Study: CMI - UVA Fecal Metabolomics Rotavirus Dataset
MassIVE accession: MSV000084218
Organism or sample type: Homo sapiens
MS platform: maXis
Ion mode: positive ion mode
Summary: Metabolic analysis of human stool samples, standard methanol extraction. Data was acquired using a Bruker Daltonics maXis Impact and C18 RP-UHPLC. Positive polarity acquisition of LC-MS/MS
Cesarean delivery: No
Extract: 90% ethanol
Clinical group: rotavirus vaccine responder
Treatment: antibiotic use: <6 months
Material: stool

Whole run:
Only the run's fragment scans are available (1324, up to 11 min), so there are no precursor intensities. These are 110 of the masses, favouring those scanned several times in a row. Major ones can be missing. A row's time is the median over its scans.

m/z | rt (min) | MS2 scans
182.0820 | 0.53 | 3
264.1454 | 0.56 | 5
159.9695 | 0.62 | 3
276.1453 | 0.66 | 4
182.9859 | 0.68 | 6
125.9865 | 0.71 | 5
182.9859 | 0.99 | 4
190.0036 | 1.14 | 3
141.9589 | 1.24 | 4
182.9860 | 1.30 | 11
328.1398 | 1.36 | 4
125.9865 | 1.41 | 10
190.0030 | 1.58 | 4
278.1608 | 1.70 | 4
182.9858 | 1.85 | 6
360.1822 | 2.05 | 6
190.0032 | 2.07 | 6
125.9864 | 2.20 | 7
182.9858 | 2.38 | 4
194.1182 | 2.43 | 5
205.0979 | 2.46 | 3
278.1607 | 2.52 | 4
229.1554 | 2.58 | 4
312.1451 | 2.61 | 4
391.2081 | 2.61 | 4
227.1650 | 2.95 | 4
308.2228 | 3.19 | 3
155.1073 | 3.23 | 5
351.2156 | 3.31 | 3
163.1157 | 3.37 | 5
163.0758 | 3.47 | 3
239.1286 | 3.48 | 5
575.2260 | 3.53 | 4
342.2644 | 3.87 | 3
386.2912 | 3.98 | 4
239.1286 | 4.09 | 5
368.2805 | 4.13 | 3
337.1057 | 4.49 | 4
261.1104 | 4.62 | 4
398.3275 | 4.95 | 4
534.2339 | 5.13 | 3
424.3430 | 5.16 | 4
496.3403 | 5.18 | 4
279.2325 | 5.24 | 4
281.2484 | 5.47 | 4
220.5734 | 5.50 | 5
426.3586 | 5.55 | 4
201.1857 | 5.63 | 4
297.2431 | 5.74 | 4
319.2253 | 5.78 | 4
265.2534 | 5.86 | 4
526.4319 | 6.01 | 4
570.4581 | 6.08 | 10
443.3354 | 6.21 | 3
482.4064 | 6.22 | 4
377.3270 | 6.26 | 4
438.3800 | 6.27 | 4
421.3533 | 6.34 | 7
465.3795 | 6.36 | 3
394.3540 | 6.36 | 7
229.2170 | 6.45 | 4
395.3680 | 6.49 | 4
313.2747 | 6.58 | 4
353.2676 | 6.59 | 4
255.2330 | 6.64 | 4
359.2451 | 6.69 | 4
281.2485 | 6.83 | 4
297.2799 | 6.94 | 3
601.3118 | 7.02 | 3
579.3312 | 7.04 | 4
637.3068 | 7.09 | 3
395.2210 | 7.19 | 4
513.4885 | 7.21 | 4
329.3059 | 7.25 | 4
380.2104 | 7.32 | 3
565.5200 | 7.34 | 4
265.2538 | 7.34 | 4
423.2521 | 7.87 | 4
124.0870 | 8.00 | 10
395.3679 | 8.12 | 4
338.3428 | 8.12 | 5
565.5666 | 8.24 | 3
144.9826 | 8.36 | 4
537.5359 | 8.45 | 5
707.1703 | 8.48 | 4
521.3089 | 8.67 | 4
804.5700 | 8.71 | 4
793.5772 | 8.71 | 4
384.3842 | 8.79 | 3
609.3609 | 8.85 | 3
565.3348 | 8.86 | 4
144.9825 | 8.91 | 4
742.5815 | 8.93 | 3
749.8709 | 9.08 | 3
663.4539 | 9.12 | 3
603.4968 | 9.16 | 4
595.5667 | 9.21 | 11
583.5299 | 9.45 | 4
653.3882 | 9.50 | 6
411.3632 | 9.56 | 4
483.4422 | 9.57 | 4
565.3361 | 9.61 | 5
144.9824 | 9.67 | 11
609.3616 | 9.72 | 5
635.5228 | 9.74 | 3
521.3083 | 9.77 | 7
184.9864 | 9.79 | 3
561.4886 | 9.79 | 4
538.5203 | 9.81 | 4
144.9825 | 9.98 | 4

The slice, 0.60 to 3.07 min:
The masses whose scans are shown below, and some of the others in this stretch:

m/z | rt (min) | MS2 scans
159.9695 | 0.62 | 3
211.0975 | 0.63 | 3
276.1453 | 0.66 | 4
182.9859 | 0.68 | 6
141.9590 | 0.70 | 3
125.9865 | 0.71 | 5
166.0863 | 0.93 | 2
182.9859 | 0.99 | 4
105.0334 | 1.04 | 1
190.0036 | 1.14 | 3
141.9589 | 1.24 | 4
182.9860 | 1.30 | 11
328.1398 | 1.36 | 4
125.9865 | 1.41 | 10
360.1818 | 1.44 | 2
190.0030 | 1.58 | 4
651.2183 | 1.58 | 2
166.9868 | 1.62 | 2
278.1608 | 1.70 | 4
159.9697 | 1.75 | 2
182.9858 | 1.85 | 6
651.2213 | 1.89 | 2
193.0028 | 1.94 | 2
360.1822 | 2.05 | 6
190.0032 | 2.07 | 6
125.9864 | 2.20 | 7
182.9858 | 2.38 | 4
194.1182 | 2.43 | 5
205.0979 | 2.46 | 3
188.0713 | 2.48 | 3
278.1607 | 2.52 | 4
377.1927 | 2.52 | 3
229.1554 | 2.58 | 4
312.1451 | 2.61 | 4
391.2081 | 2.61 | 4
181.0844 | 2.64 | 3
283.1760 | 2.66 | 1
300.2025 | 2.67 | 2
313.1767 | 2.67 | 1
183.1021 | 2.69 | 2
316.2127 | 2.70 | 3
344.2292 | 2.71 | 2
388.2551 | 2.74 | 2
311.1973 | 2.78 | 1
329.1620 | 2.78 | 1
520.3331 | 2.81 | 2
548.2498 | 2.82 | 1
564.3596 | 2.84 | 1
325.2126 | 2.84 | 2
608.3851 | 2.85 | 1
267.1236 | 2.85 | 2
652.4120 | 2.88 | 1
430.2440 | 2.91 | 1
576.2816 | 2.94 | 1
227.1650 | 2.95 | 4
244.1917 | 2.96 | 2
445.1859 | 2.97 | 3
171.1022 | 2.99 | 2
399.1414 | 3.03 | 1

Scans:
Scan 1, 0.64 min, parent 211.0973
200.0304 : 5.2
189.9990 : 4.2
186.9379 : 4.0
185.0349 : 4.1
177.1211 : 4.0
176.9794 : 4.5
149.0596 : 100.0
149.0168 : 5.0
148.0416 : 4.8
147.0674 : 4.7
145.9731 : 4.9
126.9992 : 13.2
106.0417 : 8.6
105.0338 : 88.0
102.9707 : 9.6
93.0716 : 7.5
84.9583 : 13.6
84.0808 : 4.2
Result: Ion C11H15O4+, likely [M+H]+ of C11H14O4; structure open. Estimated probability 0.93. Likely class: Benzene and substituted derivatives.
Chance of each structure for C11H14O4 [M+H]+:
  2-(2-Hydroxyethoxy)ethyl benzoate, O=C(OCCOCCO)c1ccccc1: 0.38
  2-(methoxymethoxy)ethyl benzoate, COCOCCOC(=O)c1ccccc1: 0.04
  none of these: 0.58
Peak assignments:
  105.0338: C7H5O+
  149.0596: C9H9O2+ (loss of C2H6O2)

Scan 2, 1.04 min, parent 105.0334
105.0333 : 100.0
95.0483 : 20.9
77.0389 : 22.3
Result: The ion is C7H5O+. May be an in-source fragment. Estimated probability 0.98.
Peak assignments:
  77.0389: C6H5+ (loss of CO)
  105.0333: precursor

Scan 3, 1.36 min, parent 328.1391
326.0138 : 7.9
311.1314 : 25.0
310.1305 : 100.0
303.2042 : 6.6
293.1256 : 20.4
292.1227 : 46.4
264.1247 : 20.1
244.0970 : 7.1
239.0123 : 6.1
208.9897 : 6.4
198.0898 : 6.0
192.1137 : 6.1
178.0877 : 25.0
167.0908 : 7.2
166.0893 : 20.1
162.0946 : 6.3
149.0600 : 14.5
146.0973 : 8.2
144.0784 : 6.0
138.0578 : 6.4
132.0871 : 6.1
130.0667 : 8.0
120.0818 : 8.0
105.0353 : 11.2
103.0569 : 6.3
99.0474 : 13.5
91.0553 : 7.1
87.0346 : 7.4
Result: The ion is C15H22NO7+. Estimated probability 0.96.
Peak assignments:
  91.0553: C7H7+
  120.0818: C8H10N+
  146.0973: C10H12N+
  149.0600: C9H9O2+
  244.0970: C14H14NO3+
  264.1247: C14H18NO4+ (loss of CH2O2 + H2O)
  310.1305: C15H20NO6+ (loss of H2O)

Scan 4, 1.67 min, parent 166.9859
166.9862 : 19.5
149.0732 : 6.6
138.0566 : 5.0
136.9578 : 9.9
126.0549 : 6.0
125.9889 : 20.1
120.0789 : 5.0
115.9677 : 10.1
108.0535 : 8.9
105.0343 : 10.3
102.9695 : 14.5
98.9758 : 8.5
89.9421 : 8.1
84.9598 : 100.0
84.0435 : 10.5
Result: Likely inorganic or metal-containing ion. This scan alone may not settle the call. Estimated probability 0.69.

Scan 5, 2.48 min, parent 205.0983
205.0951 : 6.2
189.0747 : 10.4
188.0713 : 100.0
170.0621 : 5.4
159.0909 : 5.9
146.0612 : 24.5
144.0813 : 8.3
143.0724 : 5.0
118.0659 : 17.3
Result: Level 2: Tryptophan | C11H12N2O2 | [M+H]+ | NC(Cc1c[nH]c2ccccc12)C(=O)O The spectrum does not separate it from O=C(O)CNCc1c[nH]c2ccccc12. Compound class: Indoles and derivatives.
Peak assignments:
  118.0659: C8H8N+ (loss of C3H5NO2)
  144.0813: C10H10N+ (loss of CH3NO2)
  146.0612: C9H8NO+ (loss of C2H5NO)
  159.0909: C10H11N2+ (loss of CH2O2)
  188.0713: C11H10NO2+ (loss of NH3)
  205.0951: precursor

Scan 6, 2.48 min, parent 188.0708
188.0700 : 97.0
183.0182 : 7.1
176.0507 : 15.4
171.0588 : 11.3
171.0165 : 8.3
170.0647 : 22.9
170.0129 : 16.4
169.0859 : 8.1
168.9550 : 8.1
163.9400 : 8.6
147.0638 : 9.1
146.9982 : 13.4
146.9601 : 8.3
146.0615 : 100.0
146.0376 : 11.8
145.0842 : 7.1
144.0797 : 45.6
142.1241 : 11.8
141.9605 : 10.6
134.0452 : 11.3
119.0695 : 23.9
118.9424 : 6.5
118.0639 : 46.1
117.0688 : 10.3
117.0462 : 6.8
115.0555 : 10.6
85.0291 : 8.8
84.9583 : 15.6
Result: Appears at about the same time as scan 5, and together they fit one molecule, C11H12N2O2, as [M+H]+ there and [M+H-NH3]+ here. So this ion is probably C11H10NO2+.

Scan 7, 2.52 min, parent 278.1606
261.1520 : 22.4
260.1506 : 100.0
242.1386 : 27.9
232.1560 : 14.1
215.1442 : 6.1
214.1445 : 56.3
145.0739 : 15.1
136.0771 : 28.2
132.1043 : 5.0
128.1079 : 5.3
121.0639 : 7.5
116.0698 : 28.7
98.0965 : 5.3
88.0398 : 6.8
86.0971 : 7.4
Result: Ion C12H24NO6+, likely [M+H]+ of C12H23NO6; structure open. Estimated probability 0.92.
Peak assignments:
  86.0971: C5H12N+
  88.0398: C3H6NO2+
  98.0965: C6H12N+
  116.0698: C5H10NO2+
  128.1079: C7H14NO+
  214.1445: C11H20NO3+ (loss of CH2O2 + H2O)
  242.1386: C12H20NO4+ (loss of 2 H2O)
  260.1506: C12H22NO5+ (loss of H2O)

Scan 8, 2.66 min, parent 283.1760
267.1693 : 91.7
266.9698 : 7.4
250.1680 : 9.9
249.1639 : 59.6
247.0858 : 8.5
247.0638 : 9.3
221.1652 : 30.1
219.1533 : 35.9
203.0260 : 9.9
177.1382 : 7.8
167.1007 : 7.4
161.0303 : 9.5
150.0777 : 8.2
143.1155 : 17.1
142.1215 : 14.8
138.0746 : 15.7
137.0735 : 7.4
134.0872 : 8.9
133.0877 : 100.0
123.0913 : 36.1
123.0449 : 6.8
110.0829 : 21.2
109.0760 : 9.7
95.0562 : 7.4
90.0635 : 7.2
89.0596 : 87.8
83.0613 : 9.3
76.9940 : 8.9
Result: Fragments with one fitting formula: 123.0913 C7H11N2+, 109.0760 C6H9N2+, 89.0596 C4H9O2+, 83.0613 C4H7N2+. No formula scored well. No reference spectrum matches.

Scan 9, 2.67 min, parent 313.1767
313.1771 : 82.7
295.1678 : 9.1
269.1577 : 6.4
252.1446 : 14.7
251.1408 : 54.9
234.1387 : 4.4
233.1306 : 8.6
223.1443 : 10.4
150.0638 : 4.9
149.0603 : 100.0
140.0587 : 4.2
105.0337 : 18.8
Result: Tentative composition C15H25N2O5+. This ion alone may not settle the call. Estimated probability 0.58.
Peak assignments:
  105.0337: C7H5O+
  149.0603: C9H9O2+
  223.1443: C12H19N2O2+ (loss of C3H6O3)
  251.1408: C13H19N2O3+ (loss of C2H6O2)
  313.1771: precursor

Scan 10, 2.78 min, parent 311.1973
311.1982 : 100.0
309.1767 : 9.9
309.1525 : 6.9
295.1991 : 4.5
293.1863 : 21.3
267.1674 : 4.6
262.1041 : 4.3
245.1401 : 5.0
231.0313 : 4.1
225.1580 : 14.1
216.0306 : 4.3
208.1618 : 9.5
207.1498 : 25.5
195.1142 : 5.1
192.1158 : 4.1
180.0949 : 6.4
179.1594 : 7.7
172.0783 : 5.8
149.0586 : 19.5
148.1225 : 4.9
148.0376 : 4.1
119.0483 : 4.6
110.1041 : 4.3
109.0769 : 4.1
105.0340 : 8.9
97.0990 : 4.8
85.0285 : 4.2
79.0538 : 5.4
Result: Tentative composition C16H27N2O4+.

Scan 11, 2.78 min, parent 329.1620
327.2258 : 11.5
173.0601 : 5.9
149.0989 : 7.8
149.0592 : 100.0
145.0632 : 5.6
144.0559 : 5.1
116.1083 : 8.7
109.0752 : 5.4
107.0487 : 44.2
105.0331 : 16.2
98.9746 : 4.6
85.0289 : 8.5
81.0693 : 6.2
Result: Ion C16H25O7+, likely [M+H]+ of C16H24O7; structure open. This scan alone may not settle the call. Estimated probability 0.87.
Chance of each structure for C16H24O7 [M+H]+:
  Rhododendrin, CC(CCc1ccc(O)cc1)OC1OC(CO)C(O)C(O)C1O: 0.38
  CC(O)CCc1ccc(OC2OC(CO)C(O)C(O)C2O)cc1: 0.08
  none of these: 0.54
Peak assignments:
  81.0693: C6H9+
  85.0289: C4H5O2+
  105.0331: C7H5O+
  107.0487: C7H7O+
  149.0592: C9H9O2+
  173.0601: C11H9O2+

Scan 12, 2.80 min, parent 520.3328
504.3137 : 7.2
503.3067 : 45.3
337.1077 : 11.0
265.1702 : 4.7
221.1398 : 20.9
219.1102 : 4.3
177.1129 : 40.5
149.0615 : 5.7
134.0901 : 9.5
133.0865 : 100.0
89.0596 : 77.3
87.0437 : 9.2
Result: C22H46O12, [M+NH4]+: undecaethylene glycol or an isomer (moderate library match). OCCOCCOCCOCCOCCOCCOCCOCCOCCOCCOCCO. Compound class: Organooxygen compounds.
Peak assignments:
  87.0437: C4H7O2+
  89.0596: C4H9O2+
  133.0865: C6H13O3+
  177.1129: C8H17O4+
  221.1398: C10H21O5+
  503.3067: C22H47O12+ (loss of NH3)

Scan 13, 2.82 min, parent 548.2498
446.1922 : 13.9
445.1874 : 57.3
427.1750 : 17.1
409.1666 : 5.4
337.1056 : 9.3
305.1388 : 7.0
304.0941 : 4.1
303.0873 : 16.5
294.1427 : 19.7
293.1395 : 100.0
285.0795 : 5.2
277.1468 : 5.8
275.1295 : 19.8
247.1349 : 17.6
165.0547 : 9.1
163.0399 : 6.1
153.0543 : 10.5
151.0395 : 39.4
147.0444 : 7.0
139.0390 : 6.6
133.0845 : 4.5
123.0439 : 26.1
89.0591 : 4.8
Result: Ion C28H38NO10+, likely [M+NH4]+ of C28H34O10; structure open. Estimated probability 0.90.
Peak assignments:
  89.0591: C4H9O2+
  123.0439: C7H7O2+
  139.0390: C7H7O3+
  147.0444: C9H7O2+
  151.0395: C8H7O3+
  153.0543: C8H9O3+
  163.0399: C9H7O3+
  165.0547: C9H9O3+
  247.1349: C18H17N+•
  275.1295: C16H19O4+
  293.1395: C16H21O5+
  303.0873: C16H15O6+
  305.1388: C17H21O5+
  427.1750: C24H27O7+
  445.1874: C24H29O8+

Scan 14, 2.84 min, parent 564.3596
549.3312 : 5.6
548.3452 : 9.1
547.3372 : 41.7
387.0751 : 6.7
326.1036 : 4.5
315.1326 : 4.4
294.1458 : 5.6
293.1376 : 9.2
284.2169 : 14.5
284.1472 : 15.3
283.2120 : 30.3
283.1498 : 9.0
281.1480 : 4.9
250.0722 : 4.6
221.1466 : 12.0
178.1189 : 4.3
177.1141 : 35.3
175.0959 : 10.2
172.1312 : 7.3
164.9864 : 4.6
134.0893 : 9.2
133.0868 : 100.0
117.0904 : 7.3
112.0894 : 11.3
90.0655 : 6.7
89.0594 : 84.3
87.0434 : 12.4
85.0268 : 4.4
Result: The ion is C24H54NO13+. Estimated probability 0.97. Likely class: Organooxygen compounds.
Peak assignments:
  87.0434: C4H7O2+
  89.0594: C4H9O2+
  117.0904: C6H13O2+
  133.0868: C6H13O3+
  175.0959: C8H15O4+
  177.1141: C11H15NO+•
  250.0722: C12H12NO5+
  283.1498: C22H19+
  293.1376: C16H21O5+

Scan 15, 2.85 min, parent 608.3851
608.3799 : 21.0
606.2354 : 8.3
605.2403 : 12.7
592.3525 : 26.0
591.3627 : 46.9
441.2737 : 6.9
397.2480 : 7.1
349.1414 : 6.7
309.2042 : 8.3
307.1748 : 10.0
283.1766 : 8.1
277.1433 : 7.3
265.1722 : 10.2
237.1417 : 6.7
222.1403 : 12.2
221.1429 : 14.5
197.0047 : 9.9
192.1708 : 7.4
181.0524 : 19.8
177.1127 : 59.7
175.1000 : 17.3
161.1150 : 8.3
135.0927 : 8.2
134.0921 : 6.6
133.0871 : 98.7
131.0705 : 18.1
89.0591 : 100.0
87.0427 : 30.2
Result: The ion is C26H58NO14+. Estimated probability 0.95. Likely class: Organooxygen compounds.
Peak assignments:
  89.0591: C4H9O2+
  131.0705: C6H11O3+
  133.0871: C6H13O3+
  175.1000: C11H13NO+•
  177.1127: C8H17O4+
  181.0524: C12H7NO+•
  222.1403: C17H18+•
  277.1433: C16H21O4+
  283.1766: C12H27O7+
  307.1748: C14H27O7+
  591.3627: C26H55O14+ (loss of NH3)
  592.3525: C25H54NO14+ (loss of CH4)
  608.3799: precursor

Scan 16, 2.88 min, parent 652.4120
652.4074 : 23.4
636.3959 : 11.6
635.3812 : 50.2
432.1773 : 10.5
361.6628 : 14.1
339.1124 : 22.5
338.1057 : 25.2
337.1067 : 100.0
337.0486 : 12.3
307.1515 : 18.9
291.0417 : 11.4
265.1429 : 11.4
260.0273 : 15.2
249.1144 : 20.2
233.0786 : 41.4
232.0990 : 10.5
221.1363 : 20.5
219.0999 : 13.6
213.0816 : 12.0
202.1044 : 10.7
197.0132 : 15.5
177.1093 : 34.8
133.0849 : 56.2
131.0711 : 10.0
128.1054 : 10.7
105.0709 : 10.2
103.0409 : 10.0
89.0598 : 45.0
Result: The ion is C28H62NO15+. This scan alone may not settle the call.

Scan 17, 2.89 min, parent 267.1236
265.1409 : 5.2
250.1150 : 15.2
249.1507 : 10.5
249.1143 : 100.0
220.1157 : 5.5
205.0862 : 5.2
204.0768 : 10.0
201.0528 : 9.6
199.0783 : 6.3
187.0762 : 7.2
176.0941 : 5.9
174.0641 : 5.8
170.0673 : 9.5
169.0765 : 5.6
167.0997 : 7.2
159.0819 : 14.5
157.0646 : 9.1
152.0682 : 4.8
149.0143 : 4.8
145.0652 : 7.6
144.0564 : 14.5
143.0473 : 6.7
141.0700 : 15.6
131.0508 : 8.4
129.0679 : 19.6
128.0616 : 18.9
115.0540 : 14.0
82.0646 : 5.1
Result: Ion C14H19O5+, likely [M+H]+ of C14H18O5; structure open.

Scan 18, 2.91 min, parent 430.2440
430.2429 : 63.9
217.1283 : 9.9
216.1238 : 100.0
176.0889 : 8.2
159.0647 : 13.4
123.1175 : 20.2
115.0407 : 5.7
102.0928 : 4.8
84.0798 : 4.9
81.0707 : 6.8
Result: Fragments with one fitting formula: 123.1175 C9H15+, 81.0707 C6H9+. No formula scored well. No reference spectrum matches.

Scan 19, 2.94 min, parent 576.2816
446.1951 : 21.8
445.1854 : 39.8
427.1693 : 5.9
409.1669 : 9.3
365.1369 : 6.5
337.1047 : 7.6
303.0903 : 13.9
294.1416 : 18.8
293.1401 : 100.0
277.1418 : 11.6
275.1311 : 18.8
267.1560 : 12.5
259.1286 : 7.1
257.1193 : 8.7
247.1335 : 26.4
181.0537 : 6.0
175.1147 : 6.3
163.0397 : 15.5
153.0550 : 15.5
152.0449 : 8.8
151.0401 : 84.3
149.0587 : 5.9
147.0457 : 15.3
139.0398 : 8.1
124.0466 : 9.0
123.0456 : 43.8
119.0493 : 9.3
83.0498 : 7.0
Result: Fragments with one fitting formula: 153.0550 C8H9O3+, 139.0398 C7H7O3+, 83.0498 C5H7O+. No formula scored well. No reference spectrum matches.

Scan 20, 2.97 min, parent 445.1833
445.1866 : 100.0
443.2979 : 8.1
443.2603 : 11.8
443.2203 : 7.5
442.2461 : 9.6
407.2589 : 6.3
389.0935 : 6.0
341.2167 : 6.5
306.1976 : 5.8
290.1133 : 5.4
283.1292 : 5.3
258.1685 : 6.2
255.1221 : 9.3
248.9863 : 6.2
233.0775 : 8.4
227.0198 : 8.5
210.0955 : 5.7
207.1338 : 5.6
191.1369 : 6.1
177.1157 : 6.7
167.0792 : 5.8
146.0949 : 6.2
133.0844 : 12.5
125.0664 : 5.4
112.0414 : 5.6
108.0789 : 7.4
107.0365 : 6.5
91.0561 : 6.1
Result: Tentative composition C22H30NaO8+. This ion alone may not settle the call.

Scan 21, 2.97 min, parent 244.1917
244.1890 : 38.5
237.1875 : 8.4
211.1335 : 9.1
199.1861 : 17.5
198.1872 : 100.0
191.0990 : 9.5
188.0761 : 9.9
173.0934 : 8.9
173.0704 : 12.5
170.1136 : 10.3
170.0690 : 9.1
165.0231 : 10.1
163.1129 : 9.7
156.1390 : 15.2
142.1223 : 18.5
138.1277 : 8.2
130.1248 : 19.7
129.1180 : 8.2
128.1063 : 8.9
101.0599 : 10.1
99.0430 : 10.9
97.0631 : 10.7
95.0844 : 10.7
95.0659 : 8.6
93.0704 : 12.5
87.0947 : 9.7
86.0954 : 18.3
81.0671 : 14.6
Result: The ion is C13H26NO3+.

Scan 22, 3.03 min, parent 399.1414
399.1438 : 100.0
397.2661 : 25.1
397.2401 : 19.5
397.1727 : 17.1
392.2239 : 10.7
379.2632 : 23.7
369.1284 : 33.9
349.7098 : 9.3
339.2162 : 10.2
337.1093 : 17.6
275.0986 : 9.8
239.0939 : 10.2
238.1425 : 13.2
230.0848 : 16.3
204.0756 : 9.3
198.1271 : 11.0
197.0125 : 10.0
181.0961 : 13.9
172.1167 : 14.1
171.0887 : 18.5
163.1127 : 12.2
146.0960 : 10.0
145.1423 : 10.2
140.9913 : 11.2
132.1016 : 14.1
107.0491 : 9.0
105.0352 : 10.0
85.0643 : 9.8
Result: Fragments with one fitting formula: 163.1127 C11H15O+, 146.0960 C10H12N+. No formula scored well. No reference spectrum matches.

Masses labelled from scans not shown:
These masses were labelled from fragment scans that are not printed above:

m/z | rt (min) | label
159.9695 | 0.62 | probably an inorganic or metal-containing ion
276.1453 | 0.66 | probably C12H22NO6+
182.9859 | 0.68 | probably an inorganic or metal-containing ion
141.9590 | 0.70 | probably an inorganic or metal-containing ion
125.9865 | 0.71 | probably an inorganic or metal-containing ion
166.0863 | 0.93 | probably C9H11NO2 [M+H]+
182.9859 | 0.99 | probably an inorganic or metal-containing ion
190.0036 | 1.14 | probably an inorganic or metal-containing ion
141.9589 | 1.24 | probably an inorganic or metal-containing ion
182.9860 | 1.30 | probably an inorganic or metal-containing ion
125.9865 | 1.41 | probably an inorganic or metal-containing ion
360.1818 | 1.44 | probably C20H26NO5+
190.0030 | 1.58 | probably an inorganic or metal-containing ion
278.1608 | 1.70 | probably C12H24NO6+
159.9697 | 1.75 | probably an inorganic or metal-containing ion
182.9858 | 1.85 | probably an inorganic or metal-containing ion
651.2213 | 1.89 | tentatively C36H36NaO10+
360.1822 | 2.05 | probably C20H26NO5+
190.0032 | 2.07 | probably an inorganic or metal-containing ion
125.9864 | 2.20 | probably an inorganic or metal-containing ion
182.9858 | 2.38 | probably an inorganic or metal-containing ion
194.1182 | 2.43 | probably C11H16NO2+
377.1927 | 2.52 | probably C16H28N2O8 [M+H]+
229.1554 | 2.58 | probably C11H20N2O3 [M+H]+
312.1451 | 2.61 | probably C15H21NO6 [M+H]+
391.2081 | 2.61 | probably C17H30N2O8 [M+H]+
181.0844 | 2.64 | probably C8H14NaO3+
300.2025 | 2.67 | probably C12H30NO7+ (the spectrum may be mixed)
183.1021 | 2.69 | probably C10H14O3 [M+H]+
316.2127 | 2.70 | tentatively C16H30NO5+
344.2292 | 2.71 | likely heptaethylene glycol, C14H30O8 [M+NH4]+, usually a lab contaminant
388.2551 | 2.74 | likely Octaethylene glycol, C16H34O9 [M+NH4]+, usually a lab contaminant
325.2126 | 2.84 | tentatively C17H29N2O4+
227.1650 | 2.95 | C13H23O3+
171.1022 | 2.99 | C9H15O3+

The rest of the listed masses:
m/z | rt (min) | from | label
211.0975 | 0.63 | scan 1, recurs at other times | probably C11H14O4 [M+H]+ (perhaps background, or a peak's tail)
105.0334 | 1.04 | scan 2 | probably C7H5O+
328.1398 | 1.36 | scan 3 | C15H22NO7+
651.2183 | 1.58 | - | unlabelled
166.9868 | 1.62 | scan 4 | probably an inorganic or metal-containing ion
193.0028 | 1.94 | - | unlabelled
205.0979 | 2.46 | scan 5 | putatively Tryptophan or an isomer, C11H12N2O2 [M+H]+
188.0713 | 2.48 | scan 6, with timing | probably [M+H-NH3]+ of the molecule that gives 205.0979 (putatively Tryptophan or an isomer)
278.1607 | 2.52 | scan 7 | probably C12H23NO6 [M+H]+
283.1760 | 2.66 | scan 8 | unlabelled
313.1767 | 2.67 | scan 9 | tentatively C15H25N2O5+
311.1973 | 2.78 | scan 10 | tentatively C16H27N2O4+
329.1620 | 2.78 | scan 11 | probably C16H24O7 [M+H]+
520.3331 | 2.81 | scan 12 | tentatively undecaethylene glycol or an isomer, C22H46O12 [M+NH4]+, usually a lab contaminant
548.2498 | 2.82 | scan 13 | probably C28H34O10 [M+NH4]+
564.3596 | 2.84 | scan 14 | C24H54NO13+
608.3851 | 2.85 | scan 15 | C26H58NO14+
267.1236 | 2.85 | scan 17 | probably C14H18O5 [M+H]+
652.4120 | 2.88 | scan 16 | probably C28H62NO15+
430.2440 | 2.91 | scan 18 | unlabelled
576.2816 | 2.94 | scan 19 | unlabelled
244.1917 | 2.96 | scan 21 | probably C13H26NO3+
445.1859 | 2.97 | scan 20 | tentatively C22H30NaO8+
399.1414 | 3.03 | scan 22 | unlabelled

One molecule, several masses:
- At 2.46 min, 2 masses probably come from one molecule, putatively Tryptophan or an isomer (C11H12N2O2): 205.0979 [M+H]+ and 188.0713 [M+H-NH3]+.